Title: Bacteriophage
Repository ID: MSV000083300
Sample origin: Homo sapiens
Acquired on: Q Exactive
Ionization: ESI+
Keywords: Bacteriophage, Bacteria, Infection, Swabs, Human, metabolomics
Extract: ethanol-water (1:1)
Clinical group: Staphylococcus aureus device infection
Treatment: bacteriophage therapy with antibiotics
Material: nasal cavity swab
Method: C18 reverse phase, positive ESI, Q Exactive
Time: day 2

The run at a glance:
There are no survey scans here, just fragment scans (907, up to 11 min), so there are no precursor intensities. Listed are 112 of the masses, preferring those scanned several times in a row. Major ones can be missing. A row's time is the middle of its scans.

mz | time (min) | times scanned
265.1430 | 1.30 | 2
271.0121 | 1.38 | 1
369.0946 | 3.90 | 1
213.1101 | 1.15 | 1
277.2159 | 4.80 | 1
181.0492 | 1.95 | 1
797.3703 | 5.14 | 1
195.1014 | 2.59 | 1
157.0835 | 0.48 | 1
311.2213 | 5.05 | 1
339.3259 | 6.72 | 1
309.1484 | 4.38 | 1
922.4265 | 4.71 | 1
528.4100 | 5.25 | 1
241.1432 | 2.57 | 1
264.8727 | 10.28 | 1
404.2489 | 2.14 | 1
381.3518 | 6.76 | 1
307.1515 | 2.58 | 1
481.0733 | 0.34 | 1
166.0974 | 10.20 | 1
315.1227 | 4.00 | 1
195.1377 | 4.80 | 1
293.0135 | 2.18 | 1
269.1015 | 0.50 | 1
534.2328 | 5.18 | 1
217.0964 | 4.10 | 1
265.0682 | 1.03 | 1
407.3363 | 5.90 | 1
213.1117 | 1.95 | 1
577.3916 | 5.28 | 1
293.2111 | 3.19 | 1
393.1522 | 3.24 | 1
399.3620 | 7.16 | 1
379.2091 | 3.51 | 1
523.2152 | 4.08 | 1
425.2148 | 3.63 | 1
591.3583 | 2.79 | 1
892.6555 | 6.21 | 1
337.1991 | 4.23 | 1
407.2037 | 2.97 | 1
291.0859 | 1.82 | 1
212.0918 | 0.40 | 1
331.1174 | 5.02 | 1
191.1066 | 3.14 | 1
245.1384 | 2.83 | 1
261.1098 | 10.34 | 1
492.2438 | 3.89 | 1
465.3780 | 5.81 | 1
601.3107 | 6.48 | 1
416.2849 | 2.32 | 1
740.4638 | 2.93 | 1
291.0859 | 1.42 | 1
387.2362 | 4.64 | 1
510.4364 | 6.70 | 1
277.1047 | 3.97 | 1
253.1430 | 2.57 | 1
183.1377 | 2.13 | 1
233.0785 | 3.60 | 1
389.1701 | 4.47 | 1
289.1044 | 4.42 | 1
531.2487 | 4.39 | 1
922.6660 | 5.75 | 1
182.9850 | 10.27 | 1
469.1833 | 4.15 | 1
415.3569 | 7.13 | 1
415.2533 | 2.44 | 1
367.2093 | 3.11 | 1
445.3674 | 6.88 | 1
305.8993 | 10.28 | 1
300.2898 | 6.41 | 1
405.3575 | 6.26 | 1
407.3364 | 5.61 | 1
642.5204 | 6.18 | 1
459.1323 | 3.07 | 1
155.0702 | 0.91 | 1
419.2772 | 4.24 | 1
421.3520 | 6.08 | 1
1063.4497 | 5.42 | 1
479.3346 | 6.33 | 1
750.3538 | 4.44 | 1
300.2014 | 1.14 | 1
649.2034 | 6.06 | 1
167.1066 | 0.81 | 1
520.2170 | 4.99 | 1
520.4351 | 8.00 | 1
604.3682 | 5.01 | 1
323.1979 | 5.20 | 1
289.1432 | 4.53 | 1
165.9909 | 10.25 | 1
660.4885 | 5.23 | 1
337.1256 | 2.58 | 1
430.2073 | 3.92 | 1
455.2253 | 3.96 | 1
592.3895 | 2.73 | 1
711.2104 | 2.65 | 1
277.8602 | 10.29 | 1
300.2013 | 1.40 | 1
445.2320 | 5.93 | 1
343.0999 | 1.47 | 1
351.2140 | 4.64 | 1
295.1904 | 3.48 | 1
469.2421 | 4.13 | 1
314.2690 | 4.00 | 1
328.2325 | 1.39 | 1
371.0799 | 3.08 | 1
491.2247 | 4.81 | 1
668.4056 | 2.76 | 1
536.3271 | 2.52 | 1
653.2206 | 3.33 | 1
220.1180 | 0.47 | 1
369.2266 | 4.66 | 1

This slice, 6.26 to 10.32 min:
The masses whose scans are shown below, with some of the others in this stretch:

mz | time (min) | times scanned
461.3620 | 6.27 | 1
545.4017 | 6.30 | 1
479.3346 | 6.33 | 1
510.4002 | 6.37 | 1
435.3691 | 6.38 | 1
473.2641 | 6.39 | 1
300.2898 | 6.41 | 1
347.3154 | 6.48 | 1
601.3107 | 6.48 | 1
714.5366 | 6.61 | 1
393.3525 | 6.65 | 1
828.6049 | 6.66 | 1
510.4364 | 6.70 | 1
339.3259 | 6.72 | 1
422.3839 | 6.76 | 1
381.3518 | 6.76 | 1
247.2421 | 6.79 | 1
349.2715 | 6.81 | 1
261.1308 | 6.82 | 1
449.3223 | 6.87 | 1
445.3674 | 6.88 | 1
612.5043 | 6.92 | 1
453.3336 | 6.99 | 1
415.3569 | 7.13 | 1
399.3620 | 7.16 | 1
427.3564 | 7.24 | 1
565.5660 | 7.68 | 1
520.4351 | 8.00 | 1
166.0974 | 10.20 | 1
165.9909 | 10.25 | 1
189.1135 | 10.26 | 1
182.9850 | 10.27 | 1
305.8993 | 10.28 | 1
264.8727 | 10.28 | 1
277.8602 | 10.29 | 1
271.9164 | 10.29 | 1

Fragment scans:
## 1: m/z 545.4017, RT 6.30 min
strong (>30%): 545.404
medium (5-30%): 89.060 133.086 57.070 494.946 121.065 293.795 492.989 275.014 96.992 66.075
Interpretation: [M+Na]+ of C28H58O8; a weak lead is CCCCCCCCCCCCCCOCCOCCOCCOCCOCCOCCOCCO or something close to it. Confidence 0.51. Class: Organooxygen compounds. Another ion of the same compound would help confirm this.
Peak formulas, by exact mass: m/z 57.070 C4H9+ | m/z 96.992 C4HO3+ | m/z 121.065 C8H9O+ | m/z 545.404 C28H58NaO8+ (precursor)

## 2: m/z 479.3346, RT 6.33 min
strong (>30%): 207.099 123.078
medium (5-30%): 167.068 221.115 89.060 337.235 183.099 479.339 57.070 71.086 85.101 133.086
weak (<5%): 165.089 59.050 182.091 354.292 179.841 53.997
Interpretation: Likely formula C26H48O6 ([M+Na]+, ion C26H48NaO6+). This scan alone may not settle the call. Confidence 0.76.
Peak formulas, by exact mass: m/z 57.070 C4H9+ | m/z 59.050 C3H7O+ | m/z 71.086 C5H11+ | m/z 85.101 C6H13+ | m/z 123.078 C6H12NaO+ | m/z 165.089 C8H14NaO2+ | m/z 167.068 C7H12NaO3+ | m/z 183.099 C8H16NaO3+ | m/z 207.099 C10H16NaO3+ | m/z 221.115 C11H18NaO3+ | m/z 337.235 C18H34NaO4+ | m/z 479.339 C26H48NaO6+ (precursor)

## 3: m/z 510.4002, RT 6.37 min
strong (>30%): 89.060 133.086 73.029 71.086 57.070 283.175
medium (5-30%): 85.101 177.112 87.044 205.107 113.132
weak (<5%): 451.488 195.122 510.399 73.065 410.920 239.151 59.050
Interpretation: Likely formula C26H52O8 ([M+NH4]+, ion C26H56NO8+). Confidence 0.88.
Peak formulas, by exact mass: m/z 57.070 C4H9+ | m/z 59.050 C3H7O+ | m/z 71.086 C5H11+ | m/z 73.029 C3H5O2+ | m/z 73.065 C4H9O+ | m/z 85.101 C6H13+ | m/z 87.044 C4H7O2+ | m/z 89.060 C4H9O2+ | m/z 113.132 C8H17+ | m/z 133.086 C6H13O3+ | m/z 177.112 C8H17O4+ | m/z 195.122 C8H19O5+ | m/z 205.107 C9H17O5+ | m/z 283.175 C12H27O7+ | m/z 510.399 C26H56NO8+ (precursor)

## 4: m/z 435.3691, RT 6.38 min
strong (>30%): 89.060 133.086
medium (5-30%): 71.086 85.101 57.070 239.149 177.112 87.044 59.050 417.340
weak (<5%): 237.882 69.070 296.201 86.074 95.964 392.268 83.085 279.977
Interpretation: [M+H]+ of C24H50O6; a weak lead is CCCCCCCCCCCCCCOCCOCCOCCOCCOCCO or something close to it. Confidence 0.52. Class: Organooxygen compounds.
Peak formulas, by exact mass: m/z 57.070 C4H9+ | m/z 59.050 C3H7O+ | m/z 69.070 C5H9+ | m/z 71.086 C5H11+ | m/z 83.085 C6H11+ | m/z 85.101 C6H13+ | m/z 87.044 C4H7O2+ | m/z 239.149 C10H23O6+

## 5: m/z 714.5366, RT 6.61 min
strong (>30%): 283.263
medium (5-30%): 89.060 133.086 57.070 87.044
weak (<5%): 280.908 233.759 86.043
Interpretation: Likely CCCCCCCCCCCCCCCC(=O)OCCOCCOCCOCCOCCOCCOCCOCCOCCOCCO or a close isomer (C36H72O12, [M+NH4]+). Confidence 0.71. Class: Fatty Acyls.
Peak formulas, by exact mass: m/z 57.070 C4H9+ | m/z 87.044 C4H7O2+ | m/z 89.060 C4H9O2+ | m/z 133.086 C6H13O3+ | m/z 283.263 C18H35O2+

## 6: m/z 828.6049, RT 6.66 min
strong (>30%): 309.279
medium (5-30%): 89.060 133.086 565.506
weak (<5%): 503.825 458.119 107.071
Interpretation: [M+NH4]+ of C42H82O14; a weak lead is CCCCCCCCC=CCCCCCCCC(=O)OCCOCCOCCOCCOCCOCCOCCOCCOCCOCCOCCOCCO or something close to it. Confidence 0.65.
Peak formulas, by exact mass: m/z 89.060 C4H9O2+ | m/z 133.086 C6H13O3+ | m/z 309.279 C20H37O2+

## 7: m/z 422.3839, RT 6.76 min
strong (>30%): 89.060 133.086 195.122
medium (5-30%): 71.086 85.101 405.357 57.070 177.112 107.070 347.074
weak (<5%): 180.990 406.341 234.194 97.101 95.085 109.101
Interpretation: Likely 2-[2-[2-(2-pentadecoxyethoxy)ethoxy]ethoxy]ethanol, CCCCCCCCCCCCCCCOCCOCCOCCOCCO or a close isomer (C23H48O5, [M+NH4]+). Confidence 0.70. Class: Organooxygen compounds.
Peak formulas, by exact mass: m/z 57.070 C4H9+ | m/z 71.086 C5H11+ | m/z 85.101 C6H13+ | m/z 107.070 C4H11O3+ | m/z 195.122 C8H19O5+ | m/z 405.357 C23H49O5+ (loss of NH3)

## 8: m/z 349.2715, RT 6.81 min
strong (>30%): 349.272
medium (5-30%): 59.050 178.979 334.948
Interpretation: Ion formula C20H38NaO3+; adduct and structure open. Another ion of the same compound would help confirm this.

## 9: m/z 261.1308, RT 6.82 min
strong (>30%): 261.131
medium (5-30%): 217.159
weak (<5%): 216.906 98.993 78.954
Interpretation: Ion formula probably C10H22NaO6+. Another ion of the same compound would help confirm this.

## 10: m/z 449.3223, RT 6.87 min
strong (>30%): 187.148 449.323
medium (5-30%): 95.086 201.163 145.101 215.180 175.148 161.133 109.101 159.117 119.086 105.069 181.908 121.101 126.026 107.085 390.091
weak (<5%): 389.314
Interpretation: Low-mass fragments fit 161.133 C12H17+, 159.117 C12H15+, 145.101 C11H13+, 121.101 C9H13+, 119.086 C9H11+, 109.101 C8H13+, 107.085 C8H11+, 105.069 C8H9+, 95.086 C7H11+. Ranked ion formulas (unconfirmed): C22H45N2O7+ 0.27.

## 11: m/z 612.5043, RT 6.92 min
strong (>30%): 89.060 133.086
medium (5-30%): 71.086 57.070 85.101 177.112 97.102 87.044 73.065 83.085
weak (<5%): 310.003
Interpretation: [M+NH4]+ of C32H66O9; a weak lead is CCCCCCCCCCCCCCCCOCCOCCOCCOCCOCCOCCOCCOCCO or something close to it. Confidence 0.70. Class: Organooxygen compounds.
Peak formulas, by exact mass: m/z 57.070 C4H9+ | m/z 71.086 C5H11+ | m/z 73.065 C4H9O+ | m/z 83.085 C6H11+ | m/z 85.101 C6H13+ | m/z 87.044 C4H7O2+ | m/z 97.102 C7H13+

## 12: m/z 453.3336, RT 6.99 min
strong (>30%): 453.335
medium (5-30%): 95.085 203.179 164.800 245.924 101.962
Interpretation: Ion formula probably C28H46NaO3+. This scan alone may not settle the call. Confidence 0.75.
Peak formulas, by exact mass: m/z 95.085 C7H11+ | m/z 203.179 C15H23+ | m/z 453.335 C28H46NaO3+ (precursor)

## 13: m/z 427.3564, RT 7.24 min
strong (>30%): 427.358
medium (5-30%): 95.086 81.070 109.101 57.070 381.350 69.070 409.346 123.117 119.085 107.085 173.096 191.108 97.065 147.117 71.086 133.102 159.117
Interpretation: [M+H]+ of C29H46O2; best candidate, uncertain: Stigmast-4-ene-3,6-dione, CCC(CCC(C)C1CCC2C3CC(=O)C4=CC(=O)CCC4(C)C3CCC12C)C(C)C. Confidence 0.65.
Structure candidates for C29H46O2 [M+H]+, most likely first: 65% Stigmast-4-ene-3,6-dione, CCC(CCC(C)C1CCC2C3CC(=O)C4=CC(=O)CCC4(C)C3CCC12C)C(C)C | 6% CCC(CCC(C)C1CCC2(C)C1CCC1C2CC(=O)C2=CC(=O)CCC21C)C(C)C | 4% Stigmast-5-ene-3,7-dione, CCC(CCC(C)C1CCC2C3C(=O)C=C4CC(=O)CCC4(C)C3CCC12C)C(C)C | 25% none of these
Peak formulas, by exact mass: m/z 57.070 C4H9+ | m/z 69.070 C5H9+ | m/z 71.086 C5H11+ | m/z 81.070 C6H9+ | m/z 95.086 C7H11+ | m/z 97.065 C6H9O+ | m/z 107.085 C8H11+ | m/z 109.101 C8H13+ | m/z 119.085 C9H11+ | m/z 123.117 C9H15+ | m/z 133.102 C10H13+ | m/z 147.117 C11H15+ | m/z 159.117 C12H15+ | m/z 173.096 C12H13O+ | m/z 191.108 C12H15O2+ | m/z 381.350 C28H45+ (loss of CH2O2) | m/z 409.346 C29H45O+ (loss of H2O) | m/z 427.358 C29H47O2+ (precursor)

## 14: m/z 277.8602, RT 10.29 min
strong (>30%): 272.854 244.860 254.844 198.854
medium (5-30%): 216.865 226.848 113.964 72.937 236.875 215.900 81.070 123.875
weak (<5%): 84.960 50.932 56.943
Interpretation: Reads as inorganic or metal-containing ion. Confidence 0.80.

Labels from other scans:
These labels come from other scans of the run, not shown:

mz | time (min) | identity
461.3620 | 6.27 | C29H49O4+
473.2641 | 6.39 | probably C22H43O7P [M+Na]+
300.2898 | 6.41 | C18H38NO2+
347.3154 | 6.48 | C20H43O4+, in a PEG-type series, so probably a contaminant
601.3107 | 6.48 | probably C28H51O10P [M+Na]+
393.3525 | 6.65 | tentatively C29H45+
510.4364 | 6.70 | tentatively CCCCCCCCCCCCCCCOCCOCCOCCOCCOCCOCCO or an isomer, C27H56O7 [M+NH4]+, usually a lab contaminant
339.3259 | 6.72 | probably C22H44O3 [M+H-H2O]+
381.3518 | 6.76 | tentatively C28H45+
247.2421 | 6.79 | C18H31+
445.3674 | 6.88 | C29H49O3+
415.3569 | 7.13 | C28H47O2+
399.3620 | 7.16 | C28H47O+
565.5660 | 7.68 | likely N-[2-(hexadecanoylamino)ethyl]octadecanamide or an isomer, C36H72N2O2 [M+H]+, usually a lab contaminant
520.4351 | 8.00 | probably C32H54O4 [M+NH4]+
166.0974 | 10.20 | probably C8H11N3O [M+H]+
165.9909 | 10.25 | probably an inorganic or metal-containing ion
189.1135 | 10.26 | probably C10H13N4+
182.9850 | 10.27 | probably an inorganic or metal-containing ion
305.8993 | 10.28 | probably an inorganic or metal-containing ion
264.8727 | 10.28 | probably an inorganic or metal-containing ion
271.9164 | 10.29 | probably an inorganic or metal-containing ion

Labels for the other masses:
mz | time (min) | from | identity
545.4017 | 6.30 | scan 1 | tentatively CCCCCCCCCCCCCCOCCOCCOCCOCCOCCOCCOCCO or an isomer, C28H58O8 [M+Na]+, usually a lab contaminant
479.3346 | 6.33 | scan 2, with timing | probably C26H48O6 [M+Na]+, though it may just be [M+2Na-H]+ of the molecule that gives 435.3691 (tentatively CCCCCCCCCCCCCCOCCOCCOCCOCCOCCO or an isomer), usually a lab contaminant
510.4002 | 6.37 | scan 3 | probably C26H52O8 [M+NH4]+
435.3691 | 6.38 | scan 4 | tentatively CCCCCCCCCCCCCCOCCOCCOCCOCCOCCO or an isomer, C24H50O6 [M+H]+, usually a lab contaminant
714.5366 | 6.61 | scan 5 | likely CCCCCCCCCCCCCCCC(=O)OCCOCCOCCOCCOCCOCCOCCOCCOCCOCCO or an isomer, C36H72O12 [M+NH4]+, usually a lab contaminant
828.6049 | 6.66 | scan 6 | tentatively CCCCCCCCC=CCCCCCCCC(=O)OCCOCCOCCOCCOCCOCCOCCOCCOCCOCCOCCOCCO or an isomer, C42H82O14 [M+NH4]+, usually a lab contaminant
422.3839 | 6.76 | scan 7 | likely 2-[2-[2-(2-pentadecoxyethoxy)ethoxy]ethoxy]ethanol or an isomer, C23H48O5 [M+NH4]+, usually a lab contaminant
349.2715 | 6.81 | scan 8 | probably C20H38NaO3+
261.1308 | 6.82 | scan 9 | tentatively C10H22NaO6+
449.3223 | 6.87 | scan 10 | unknown
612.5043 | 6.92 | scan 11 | tentatively CCCCCCCCCCCCCCCCOCCOCCOCCOCCOCCOCCOCCOCCO or an isomer, C32H66O9 [M+NH4]+, usually a lab contaminant
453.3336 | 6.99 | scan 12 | tentatively C28H46NaO3+
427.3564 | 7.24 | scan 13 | tentatively Stigmast-4-ene-3,6-dione, C29H46O2 [M+H]+
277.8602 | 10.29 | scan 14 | probably an inorganic or metal-containing ion